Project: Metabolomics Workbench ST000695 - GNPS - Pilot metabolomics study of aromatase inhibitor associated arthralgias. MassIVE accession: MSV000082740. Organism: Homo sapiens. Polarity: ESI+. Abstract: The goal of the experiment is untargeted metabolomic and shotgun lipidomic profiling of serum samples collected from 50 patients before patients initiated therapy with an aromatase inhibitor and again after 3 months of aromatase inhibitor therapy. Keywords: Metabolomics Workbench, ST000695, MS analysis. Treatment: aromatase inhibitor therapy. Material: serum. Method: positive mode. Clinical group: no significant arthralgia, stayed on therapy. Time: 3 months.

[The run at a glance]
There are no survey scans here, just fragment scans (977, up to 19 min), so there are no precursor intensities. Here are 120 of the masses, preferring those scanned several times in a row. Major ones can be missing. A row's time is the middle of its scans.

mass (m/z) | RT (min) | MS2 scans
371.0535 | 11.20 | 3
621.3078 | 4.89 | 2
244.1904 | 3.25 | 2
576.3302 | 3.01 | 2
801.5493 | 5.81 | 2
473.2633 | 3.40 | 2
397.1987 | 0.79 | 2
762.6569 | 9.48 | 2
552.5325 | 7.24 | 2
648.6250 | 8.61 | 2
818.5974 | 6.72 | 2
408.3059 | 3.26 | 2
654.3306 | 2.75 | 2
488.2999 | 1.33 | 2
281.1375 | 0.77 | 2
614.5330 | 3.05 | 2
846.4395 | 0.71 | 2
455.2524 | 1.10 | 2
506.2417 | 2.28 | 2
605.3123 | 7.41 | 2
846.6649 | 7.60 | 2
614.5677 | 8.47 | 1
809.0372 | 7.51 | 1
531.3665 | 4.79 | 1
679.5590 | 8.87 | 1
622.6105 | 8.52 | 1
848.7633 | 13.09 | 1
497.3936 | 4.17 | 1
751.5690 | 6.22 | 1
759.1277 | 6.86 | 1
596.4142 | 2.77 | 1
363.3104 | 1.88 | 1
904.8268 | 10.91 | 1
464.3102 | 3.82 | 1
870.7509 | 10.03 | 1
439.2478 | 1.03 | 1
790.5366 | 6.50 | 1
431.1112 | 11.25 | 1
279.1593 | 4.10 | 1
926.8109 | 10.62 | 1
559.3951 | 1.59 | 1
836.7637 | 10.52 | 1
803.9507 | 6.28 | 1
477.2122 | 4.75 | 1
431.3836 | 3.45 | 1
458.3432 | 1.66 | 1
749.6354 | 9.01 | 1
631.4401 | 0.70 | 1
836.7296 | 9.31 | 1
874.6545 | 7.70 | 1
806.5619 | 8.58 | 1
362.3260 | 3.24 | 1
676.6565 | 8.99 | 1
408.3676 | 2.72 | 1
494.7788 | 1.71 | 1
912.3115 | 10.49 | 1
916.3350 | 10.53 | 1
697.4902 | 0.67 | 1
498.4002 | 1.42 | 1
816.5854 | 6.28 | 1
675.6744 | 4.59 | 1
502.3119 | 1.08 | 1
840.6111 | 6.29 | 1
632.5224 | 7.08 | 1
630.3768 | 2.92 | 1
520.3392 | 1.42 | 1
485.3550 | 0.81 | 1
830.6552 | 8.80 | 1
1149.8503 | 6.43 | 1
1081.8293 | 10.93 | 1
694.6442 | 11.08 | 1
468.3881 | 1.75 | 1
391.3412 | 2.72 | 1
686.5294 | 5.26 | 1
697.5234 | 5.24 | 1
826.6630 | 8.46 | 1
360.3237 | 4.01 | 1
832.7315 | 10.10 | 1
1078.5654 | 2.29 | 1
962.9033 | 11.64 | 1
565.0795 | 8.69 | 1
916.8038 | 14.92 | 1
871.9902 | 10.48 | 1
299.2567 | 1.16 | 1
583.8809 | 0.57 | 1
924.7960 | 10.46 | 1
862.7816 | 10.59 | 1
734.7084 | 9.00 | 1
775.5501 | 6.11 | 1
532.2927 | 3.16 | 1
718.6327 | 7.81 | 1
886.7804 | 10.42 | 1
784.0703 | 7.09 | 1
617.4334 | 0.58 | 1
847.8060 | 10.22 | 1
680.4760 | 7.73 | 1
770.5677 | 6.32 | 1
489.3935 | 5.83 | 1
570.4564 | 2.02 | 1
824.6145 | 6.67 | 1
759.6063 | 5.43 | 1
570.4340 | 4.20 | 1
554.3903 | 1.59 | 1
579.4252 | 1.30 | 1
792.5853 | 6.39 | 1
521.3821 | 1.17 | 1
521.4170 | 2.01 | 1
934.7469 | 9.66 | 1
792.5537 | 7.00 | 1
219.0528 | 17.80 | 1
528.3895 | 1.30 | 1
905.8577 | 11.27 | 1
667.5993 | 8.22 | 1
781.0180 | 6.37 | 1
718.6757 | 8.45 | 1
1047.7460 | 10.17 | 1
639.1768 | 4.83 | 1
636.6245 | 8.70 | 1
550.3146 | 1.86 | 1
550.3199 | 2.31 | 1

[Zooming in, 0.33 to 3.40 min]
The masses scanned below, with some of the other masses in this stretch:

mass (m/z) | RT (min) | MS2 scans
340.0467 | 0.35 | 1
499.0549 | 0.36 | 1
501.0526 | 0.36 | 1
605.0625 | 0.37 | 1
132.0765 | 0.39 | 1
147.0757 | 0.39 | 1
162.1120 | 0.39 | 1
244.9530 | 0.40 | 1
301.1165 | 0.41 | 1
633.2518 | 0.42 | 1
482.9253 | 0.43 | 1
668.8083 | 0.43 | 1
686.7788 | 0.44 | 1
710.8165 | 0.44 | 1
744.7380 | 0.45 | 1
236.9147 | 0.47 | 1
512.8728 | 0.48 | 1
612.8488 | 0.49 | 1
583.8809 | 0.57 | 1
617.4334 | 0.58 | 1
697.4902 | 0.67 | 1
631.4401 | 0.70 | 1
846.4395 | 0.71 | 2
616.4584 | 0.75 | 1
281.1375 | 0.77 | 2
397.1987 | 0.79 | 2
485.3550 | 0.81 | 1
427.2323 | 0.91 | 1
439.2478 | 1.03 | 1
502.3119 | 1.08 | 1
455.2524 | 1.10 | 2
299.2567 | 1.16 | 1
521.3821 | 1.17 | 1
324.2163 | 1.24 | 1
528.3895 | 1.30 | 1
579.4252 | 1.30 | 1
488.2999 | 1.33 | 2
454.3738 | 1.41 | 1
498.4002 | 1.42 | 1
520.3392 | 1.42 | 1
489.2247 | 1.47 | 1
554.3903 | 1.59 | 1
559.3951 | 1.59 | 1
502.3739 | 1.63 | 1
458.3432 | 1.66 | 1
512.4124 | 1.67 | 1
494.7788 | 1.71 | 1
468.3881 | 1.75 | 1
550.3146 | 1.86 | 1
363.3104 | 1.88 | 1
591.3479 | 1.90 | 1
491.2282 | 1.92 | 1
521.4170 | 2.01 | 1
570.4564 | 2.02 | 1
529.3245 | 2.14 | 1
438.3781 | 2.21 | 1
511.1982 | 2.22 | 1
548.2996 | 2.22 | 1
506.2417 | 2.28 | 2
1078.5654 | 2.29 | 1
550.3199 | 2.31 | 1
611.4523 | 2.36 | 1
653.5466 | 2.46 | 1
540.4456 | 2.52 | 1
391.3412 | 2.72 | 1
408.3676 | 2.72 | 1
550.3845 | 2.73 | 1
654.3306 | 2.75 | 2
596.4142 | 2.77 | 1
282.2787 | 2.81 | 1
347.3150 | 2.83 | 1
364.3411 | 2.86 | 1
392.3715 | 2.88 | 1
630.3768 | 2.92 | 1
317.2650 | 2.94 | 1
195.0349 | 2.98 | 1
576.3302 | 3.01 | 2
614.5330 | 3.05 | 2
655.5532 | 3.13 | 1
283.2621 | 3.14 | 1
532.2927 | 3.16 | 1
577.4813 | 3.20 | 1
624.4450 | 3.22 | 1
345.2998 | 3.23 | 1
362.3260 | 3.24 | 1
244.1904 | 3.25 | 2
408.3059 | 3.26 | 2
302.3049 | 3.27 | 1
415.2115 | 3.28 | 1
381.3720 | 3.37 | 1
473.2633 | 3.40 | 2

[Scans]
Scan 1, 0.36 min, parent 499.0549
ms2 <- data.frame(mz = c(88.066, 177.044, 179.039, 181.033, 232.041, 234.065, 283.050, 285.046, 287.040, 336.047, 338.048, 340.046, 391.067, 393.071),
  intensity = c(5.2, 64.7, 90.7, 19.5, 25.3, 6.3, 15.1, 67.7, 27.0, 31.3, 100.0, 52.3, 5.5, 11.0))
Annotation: Likely inorganic or metal-containing ion. A better scan would help confirm this. Estimated probability 0.76.

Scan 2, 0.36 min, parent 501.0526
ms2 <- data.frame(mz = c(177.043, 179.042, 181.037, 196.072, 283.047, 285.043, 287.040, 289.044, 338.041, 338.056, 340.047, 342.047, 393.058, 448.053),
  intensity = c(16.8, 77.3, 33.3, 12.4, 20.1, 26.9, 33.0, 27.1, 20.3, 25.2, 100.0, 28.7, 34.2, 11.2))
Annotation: Likely inorganic or metal-containing ion. A better scan would help confirm this. Estimated probability 0.76.

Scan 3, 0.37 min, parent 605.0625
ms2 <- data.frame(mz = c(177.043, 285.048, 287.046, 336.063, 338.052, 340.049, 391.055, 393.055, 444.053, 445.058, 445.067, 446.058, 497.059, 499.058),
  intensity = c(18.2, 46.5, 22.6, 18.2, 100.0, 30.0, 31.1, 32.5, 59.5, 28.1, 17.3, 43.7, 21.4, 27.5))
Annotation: Likely inorganic or metal-containing ion. A better scan would help confirm this. Estimated probability 0.78.

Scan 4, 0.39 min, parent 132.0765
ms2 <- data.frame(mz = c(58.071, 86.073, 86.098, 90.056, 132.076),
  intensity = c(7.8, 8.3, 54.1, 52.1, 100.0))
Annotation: Ion formula C4H10N3O2+; adduct and structure open. A better scan would help confirm this.

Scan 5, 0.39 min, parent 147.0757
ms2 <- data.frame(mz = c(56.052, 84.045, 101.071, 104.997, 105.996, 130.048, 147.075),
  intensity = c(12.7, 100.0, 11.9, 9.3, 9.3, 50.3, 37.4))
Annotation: Likely Glutamine, NC(=O)CCC(N)C(=O)O (C5H10N2O3, [M+H]+). Estimated probability 0.84. Likely class: Carboxylic acids and derivatives. A better scan would help confirm this.
Fragment ions:
- 101.071 C4H9N2O+ loss of CH2O2
- 84.045 C4H6NO+ loss of CH5NO2
Possible structures for C5H10N2O3 [M+H]+ (probability):
- Glutamine, NC(=O)CCC(N)C(=O)O (84%)
- other (16%)

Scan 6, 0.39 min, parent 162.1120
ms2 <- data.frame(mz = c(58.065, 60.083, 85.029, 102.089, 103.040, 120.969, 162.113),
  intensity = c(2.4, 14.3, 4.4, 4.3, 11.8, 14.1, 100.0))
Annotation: Ion formula C7H16NO3+; adduct and structure open.

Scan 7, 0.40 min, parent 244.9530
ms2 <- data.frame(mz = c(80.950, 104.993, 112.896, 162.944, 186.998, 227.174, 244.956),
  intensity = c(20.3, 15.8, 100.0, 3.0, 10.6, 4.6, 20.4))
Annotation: Likely inorganic or metal-containing ion. Estimated probability 0.80.

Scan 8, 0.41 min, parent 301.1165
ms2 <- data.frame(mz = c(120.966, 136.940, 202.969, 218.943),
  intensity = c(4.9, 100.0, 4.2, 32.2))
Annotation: Ion formula probably C16H17N2O4+. Possibly formed in the source. Some main peaks are unassigned, so the spectrum may be mixed.

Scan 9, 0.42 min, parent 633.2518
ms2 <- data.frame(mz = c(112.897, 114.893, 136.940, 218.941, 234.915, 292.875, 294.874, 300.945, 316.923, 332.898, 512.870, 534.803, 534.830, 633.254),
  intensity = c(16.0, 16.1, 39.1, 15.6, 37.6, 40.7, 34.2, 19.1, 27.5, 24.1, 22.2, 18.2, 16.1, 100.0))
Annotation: Ion formula C33H37N4O9+; adduct and structure open. A better scan would help confirm this. Some main peaks are unassigned, so the spectrum may be mixed.

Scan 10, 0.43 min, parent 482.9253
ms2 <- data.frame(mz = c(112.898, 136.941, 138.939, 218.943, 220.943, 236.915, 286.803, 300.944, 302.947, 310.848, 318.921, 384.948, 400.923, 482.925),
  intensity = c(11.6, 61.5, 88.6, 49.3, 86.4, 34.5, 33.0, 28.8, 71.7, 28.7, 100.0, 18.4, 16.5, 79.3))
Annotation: Likely inorganic or metal-containing ion. Estimated probability 0.80.

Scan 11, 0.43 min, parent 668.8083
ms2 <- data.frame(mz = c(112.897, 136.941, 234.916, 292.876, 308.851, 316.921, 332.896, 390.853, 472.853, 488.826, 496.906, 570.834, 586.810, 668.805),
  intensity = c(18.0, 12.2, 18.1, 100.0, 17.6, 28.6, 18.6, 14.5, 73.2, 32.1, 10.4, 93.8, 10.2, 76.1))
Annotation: Likely inorganic or metal-containing ion. Estimated probability 0.80.

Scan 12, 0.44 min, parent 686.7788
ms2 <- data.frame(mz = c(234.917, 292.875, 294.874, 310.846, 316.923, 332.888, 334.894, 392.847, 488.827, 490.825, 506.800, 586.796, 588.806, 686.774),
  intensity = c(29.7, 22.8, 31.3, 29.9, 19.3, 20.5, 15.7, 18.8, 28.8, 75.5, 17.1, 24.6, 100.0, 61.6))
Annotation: Likely inorganic or metal-containing ion. Estimated probability 0.80.

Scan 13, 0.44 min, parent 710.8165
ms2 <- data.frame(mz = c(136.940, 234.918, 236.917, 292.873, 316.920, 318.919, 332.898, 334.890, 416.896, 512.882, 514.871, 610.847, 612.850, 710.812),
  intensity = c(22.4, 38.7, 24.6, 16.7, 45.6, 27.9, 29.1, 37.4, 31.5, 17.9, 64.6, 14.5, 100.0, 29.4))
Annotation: Probably not a sample metabolite as such: salt cluster ion, C9H13O20PNa7K2+. Estimated probability 0.53.

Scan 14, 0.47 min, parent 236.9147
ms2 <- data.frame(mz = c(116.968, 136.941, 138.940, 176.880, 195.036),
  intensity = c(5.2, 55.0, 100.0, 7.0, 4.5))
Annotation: Likely inorganic or metal-containing ion. Estimated probability 0.80.

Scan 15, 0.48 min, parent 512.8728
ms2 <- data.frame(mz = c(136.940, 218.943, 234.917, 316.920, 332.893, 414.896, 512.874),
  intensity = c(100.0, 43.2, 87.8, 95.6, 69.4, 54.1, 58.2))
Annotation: Likely inorganic or metal-containing ion. Estimated probability 0.80.

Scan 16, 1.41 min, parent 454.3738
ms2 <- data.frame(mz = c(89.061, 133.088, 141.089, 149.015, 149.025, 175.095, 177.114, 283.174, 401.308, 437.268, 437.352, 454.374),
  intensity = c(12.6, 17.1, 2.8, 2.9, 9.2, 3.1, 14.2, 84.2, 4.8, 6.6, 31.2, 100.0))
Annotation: Ion formula C23H52NO7+; adduct and structure open. Estimated probability 1.00. Likely class: Organooxygen compounds.
Fragment ions:
- 454.374 C23H52NO7+ precursor
- 437.352 C23H49O7+ loss of NH3
- 283.174 C12H27O7+ loss of C11H25N
- 177.114 C8H17O4+
- 89.061 C4H9O2+

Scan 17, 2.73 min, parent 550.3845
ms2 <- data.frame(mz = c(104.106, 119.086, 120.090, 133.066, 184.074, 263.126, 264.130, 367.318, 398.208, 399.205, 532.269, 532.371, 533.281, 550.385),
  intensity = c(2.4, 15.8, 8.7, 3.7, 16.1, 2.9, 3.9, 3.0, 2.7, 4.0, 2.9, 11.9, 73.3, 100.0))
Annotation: Ion formula C28H57NO7P+; adduct and structure open.

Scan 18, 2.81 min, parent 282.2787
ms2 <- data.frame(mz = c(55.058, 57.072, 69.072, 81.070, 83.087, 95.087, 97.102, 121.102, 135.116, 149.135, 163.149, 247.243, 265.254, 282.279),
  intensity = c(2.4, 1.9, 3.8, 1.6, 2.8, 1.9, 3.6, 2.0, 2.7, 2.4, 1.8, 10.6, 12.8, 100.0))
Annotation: A weak lead: FA 18:1 amide, C18H35NO, [M+H]+. Estimated probability 0.55.
Fragment ions:
- 282.279 C18H36NO+ precursor
- 265.254 C18H33O+ loss of NH3
- 247.243 C18H31+ loss of H2O + NH3
- 135.116 C10H15+
- 121.102 C9H13+
- 97.102 C7H13+ loss of C11H23NO
- 95.087 C7H11+ loss of C11H25NO
- 83.087 C6H11+ loss of C12H25NO
- 81.070 C6H9+

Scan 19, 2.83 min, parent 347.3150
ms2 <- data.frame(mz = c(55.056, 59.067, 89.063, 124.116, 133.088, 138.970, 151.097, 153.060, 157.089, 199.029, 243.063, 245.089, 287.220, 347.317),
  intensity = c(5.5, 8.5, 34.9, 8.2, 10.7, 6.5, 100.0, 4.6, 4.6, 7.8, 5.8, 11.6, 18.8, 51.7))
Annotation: Ion C20H43O4+, likely [M+H]+ of C20H42O4; structure open. A better scan would help confirm this. Estimated probability 0.75.
Fragment ions:
- 347.317 C20H43O4+ precursor
- 151.097 C6H15O4+ loss of C14H28
- 55.056 C4H7+
Possible structures for C20H42O4 [M+H]+ (probability):
- 2-[2-(2-tetradecoxyethoxy)ethoxy]ethanol, CCCCCCCCCCCCCCOCCOCCOCCO (30%)
- 2-[2-(2-tetradecan-2-yloxyethoxy)ethoxy]ethanol, CCCCCCCCCCCCC(C)OCCOCCOCCO (3%)
- 1-[2-[2-(2-heptoxyethoxy)ethoxy]ethoxy]heptane, CCCCCCCOCCOCCOCCOCCCCCCC (3%)
- other (64%)

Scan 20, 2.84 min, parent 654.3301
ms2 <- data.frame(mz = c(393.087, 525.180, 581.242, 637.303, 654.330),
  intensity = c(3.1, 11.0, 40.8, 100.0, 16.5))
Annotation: Ion formula probably C33H54NO8P2+. Estimated probability 0.51.
Fragment ions:
- 654.330 C33H54NO8P2+ precursor
- 637.303 C33H51O8P2+ loss of NH3
- 581.242 C29H43O8P2+ loss of C4H11N
- 525.180 C25H35O8P2+ loss of C8H19N
Possible structures for C33H50O8P2 [M+NH4]+ (probability):
- CC(C)(C)c1ccc(OP2(=O)OCC3(CO2)COP(=O)(Oc2ccc(C(C)(C)C)cc2C(C)(C)C)OC3)c(C(C)(C)C)c1 (38%)
- other (62%)

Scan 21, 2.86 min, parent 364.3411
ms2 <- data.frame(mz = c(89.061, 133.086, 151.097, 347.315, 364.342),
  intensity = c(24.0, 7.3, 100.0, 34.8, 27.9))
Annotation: Comes out with scan 19, and together they fit one molecule, C20H42O4, as [M+H]+ there and [M+NH4]+ here. Likely 2-[2-(2-tetradecoxyethoxy)ethoxy]ethanol, CCCCCCCCCCCCCCOCCOCCOCCO or a close isomer (C20H42O4, [M+NH4]+). Estimated probability 0.72. Likely class: Organooxygen compounds.
Fragment ions:
- 364.342 C20H46NO4+ precursor
- 347.315 C20H43O4+ loss of NH3
- 151.097 C6H15O4+

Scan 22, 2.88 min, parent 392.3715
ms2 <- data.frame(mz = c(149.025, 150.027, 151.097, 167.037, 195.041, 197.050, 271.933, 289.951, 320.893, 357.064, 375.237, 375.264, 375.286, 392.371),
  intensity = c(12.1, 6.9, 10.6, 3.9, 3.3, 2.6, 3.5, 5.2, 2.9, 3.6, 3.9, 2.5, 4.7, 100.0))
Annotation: Ion formula probably C22H50NO4+. This spectrum alone may not be enough to confirm it.

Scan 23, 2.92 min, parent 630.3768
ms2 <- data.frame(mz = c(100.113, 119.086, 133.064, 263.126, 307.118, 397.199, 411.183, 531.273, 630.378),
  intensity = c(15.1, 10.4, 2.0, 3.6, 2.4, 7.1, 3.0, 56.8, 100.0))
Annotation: Low-mass fragments fit 119.086 C9H11+, 100.113 C6H14N+. Tentative formulas, best first: C39H52NO6+ 0.12. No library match.

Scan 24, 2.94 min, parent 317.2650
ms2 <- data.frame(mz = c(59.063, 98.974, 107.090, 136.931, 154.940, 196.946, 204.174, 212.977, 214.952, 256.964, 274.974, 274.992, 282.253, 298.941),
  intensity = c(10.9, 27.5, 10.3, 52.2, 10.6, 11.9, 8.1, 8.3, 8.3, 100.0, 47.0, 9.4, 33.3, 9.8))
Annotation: Ion formula probably C18H37O4+. A better scan would help confirm this. Some main peaks are unassigned, so the spectrum may be mixed.

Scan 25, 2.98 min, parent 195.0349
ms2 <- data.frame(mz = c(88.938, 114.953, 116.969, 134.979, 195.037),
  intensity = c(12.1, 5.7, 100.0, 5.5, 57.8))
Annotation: Likely inorganic or metal-containing ion. Estimated probability 0.80.

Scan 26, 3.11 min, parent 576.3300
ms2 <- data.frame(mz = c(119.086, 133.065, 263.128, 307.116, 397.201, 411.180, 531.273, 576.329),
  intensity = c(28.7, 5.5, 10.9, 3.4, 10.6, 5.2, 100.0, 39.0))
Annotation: Low-mass fragments fit 119.086 C9H11+. Tentative formulas, best first: C35H46NO6+ 0.20. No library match.

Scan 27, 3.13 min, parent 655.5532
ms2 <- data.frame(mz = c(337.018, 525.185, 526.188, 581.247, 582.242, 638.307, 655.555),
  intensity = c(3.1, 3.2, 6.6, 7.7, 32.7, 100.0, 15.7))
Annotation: Ion formula probably C38H75N2O6+. Another ion of the same compound would help confirm this. Some main peaks are unassigned, so the spectrum may be mixed.

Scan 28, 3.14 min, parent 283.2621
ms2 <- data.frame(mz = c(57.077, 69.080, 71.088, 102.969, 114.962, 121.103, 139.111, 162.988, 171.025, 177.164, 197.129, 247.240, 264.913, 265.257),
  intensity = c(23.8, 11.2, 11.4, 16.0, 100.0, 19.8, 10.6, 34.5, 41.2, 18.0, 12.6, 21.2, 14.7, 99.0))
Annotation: Ion formula C18H35O2+; adduct and structure open. Possibly formed in the source. Some main peaks are unassigned, so the spectrum may be mixed.

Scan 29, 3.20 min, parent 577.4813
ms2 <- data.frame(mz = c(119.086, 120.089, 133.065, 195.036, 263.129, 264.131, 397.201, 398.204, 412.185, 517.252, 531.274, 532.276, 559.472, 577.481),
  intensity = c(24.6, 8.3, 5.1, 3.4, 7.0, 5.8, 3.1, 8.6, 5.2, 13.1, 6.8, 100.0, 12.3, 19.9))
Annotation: Neutral losses: H2O to 559.472. Low-mass fragments fit 119.086 C9H11+. No confident formula. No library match.

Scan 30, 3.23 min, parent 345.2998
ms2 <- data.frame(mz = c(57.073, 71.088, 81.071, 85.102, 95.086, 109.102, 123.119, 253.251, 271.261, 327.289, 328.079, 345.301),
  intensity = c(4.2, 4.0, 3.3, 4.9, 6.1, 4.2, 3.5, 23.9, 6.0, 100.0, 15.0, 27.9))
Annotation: A weak lead: MG 17:0, C20H40O4, [M+H]+. Estimated probability 0.62.
Fragment ions:
- 345.301 C20H41O4+ precursor
- 327.289 C20H39O3+ loss of H2O
- 109.102 C8H13+
- 95.086 C7H11+
- 85.102 C6H13+

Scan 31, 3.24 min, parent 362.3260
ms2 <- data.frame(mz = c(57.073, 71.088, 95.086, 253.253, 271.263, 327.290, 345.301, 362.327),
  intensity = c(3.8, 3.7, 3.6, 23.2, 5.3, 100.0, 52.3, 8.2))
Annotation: Comes out with scan 30, and the two masses fit one molecule, C20H40O4, as [M+H]+ there and [M+NH4]+ here. Probably MG 17:0, C20H40O4, as [M+NH4]+. Estimated probability 0.83.
Fragment ions:
- 362.327 C20H44NO4+ precursor
- 345.301 C20H41O4+ loss of NH3
- 327.290 C20H39O3+ loss of H2O + NH3
- 271.263 C17H35O2+ loss of C3H9NO2
- 253.253 C17H33O+

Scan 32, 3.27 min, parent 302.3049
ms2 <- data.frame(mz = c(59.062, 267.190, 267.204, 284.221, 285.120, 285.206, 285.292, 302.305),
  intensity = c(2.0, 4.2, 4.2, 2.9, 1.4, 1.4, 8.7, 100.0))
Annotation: Ion formula probably C18H40NO2+.

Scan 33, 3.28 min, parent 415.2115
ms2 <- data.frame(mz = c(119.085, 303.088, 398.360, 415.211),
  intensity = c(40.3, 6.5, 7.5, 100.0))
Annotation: Ion formula probably C24H31O6+. A better scan would help confirm this. Estimated probability 0.72.
Fragment ions:
- 415.211 C24H31O6+ precursor
- 303.088 C16H15O6+ loss of C8H16
- 119.085 C9H11+
Possible structures (probability):
- Dimethyldibenzylidene sorbitol, Cc1ccc(C2OC3COC(c4ccc(C)c(C)c4)OC3C(C(O)CO)O2)cc1C as [M+H]+ (22%)
- CCc1ccc(C2OC3COC(c4ccc(CC)cc4)OC3C(C(O)CO)O2)cc1 as [M+H]+ (9%)
- Schizandrin, COc1cc2c(c(OC)c1OC)-c1c(cc(OC)c(OC)c1OC)CC(C)(O)C(C)C2 as [M+H-H2O]+ (6%)
- Cc1cc(C)cc(C2OC3COC(c4cc(C)cc(C)c4)OC3C(C(O)CO)O2)c1 as [M+H]+ (3%)
- other (60%)

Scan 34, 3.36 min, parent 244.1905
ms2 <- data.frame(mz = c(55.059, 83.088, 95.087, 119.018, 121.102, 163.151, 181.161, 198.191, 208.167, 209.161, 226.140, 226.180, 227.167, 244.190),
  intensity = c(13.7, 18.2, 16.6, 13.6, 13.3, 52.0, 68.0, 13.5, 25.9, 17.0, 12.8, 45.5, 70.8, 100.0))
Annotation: Ion formula C13H26NO3+; adduct and structure open. A better scan would help confirm this.

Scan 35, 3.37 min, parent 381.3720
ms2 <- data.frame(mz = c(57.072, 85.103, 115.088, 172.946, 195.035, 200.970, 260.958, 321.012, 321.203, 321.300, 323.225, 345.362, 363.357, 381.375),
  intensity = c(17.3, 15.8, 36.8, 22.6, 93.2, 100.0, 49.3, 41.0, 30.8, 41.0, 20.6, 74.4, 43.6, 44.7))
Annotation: Ion formula probably C25H49O2+. A better scan would help confirm this.

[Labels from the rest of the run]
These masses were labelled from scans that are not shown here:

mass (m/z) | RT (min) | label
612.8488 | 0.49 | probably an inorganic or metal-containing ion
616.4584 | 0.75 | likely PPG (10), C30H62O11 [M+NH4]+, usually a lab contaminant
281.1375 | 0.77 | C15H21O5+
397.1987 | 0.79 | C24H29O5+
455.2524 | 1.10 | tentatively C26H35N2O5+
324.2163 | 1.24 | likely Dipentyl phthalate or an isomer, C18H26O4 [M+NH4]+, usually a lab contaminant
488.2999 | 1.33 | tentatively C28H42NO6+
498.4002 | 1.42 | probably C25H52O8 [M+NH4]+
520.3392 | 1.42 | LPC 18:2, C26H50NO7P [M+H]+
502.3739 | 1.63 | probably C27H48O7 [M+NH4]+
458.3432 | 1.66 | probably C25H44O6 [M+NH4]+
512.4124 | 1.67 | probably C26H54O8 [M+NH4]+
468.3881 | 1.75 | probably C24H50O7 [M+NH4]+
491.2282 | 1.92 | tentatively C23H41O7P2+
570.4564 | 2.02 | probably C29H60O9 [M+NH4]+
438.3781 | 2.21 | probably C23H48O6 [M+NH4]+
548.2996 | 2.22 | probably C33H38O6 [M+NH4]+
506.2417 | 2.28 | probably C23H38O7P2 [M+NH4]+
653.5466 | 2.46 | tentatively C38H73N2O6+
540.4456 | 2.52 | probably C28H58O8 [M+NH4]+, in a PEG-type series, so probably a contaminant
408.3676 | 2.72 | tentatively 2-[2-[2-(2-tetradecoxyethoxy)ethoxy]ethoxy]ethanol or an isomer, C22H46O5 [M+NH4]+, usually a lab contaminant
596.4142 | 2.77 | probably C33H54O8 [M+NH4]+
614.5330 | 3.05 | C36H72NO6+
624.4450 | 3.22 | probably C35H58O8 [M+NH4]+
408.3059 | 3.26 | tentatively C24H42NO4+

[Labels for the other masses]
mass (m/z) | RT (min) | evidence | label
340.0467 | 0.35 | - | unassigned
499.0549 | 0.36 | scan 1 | probably an inorganic or metal-containing ion
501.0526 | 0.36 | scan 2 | probably an inorganic or metal-containing ion
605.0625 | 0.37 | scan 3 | probably an inorganic or metal-containing ion
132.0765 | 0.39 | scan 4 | probably C4H10N3O2+
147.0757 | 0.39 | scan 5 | likely Glutamine, C5H10N2O3 [M+H]+
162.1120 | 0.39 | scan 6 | probably C7H16NO3+
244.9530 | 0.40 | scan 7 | probably an inorganic or metal-containing ion
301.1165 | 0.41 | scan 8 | tentatively C16H17N2O4+ (the spectrum may be mixed)
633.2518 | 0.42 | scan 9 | probably C33H37N4O9+ (the spectrum may be mixed)
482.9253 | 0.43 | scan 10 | probably an inorganic or metal-containing ion
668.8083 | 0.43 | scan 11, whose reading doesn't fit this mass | unassigned
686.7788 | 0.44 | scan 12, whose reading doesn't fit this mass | unassigned
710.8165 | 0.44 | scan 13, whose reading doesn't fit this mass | unassigned
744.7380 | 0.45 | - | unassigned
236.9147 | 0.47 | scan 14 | probably an inorganic or metal-containing ion
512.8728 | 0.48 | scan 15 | probably an inorganic or metal-containing ion
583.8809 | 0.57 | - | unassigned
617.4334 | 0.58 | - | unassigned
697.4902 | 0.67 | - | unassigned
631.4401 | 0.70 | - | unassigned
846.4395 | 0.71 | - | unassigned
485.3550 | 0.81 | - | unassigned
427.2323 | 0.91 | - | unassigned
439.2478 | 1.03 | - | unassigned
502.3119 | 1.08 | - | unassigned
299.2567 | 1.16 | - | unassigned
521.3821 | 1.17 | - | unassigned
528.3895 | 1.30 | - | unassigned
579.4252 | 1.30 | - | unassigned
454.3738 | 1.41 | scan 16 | C23H52NO7+
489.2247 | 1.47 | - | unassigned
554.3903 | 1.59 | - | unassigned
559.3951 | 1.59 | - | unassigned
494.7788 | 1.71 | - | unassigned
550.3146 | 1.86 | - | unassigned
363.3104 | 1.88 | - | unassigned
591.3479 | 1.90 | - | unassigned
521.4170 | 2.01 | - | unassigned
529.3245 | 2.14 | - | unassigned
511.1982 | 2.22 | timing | probably [M+Na]+ of the molecule that gives 506.2417 (C23H38O7P2)
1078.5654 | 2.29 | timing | probably [2M+NH4]+ of the molecule that gives 548.2996 (C33H38O6)
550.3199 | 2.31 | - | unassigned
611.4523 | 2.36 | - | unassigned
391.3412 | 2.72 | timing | probably [M+H]+ of the molecule that gives 408.3676 (C22H46O5), usually a lab contaminant
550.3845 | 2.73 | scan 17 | probably C28H57NO7P+
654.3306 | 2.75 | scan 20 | tentatively C33H54NO8P2+
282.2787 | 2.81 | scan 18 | tentatively FA 18:1 amide, C18H35NO [M+H]+, usually a lab contaminant
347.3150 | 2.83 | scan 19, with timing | probably [M+H]+ of the molecule that gives 364.3411 (likely 2-[2-(2-tetradecoxyethoxy)ethoxy]ethanol or an isomer), usually a lab contaminant
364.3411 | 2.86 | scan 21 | likely 2-[2-(2-tetradecoxyethoxy)ethoxy]ethanol or an isomer, C20H42O4 [M+NH4]+, usually a lab contaminant
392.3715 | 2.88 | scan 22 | tentatively C22H50NO4+
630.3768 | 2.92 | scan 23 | unassigned
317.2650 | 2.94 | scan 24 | tentatively C18H37O4+ (the spectrum may be mixed)
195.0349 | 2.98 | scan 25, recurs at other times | probably an inorganic or metal-containing ion (perhaps background, or a peak's tail)
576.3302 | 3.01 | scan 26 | unassigned
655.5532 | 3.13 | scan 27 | tentatively C38H75N2O6+ (the spectrum may be mixed)
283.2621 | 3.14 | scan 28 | probably C18H35O2+ (the spectrum may be mixed)
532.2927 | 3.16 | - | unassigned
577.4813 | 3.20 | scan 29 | unassigned
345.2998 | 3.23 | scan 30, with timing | probably [M+H]+ of the molecule that gives 362.3260 (likely MG 17:0)
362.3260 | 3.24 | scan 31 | likely MG 17:0, C20H40O4 [M+NH4]+
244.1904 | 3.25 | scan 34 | probably C13H26NO3+
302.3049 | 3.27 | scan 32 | tentatively C18H40NO2+
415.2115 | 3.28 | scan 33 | tentatively C24H31O6+
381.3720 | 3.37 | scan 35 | tentatively C25H49O2+
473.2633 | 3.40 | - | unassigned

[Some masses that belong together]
- At 2.22 min, 2 masses probably come from one molecule, C33H38O6: 548.2996 [M+NH4]+ and 1078.5654 [2M+NH4]+.
- At 2.28 min, 2 masses probably come from one molecule, C23H38O7P2: 506.2417 [M+NH4]+ and 511.1982 [M+Na]+.
- At 2.72 min, 2 masses probably come from one molecule, tentatively 2-[2-[2-(2-tetradecoxyethoxy)ethoxy]ethoxy]ethanol or an isomer (C22H46O5), usually a lab contaminant: 408.3676 [M+NH4]+ and 391.3412 [M+H]+.
- At 2.86 min, 2 masses probably come from one molecule, likely 2-[2-(2-tetradecoxyethoxy)ethoxy]ethanol or an isomer (C20H42O4), usually a lab contaminant: 364.3411 [M+NH4]+ and 347.3150 [M+H]+.
- At 3.24 min, 2 masses probably come from one molecule, likely MG 17:0 (C20H40O4): 362.3260 [M+NH4]+ and 345.2998 [M+H]+.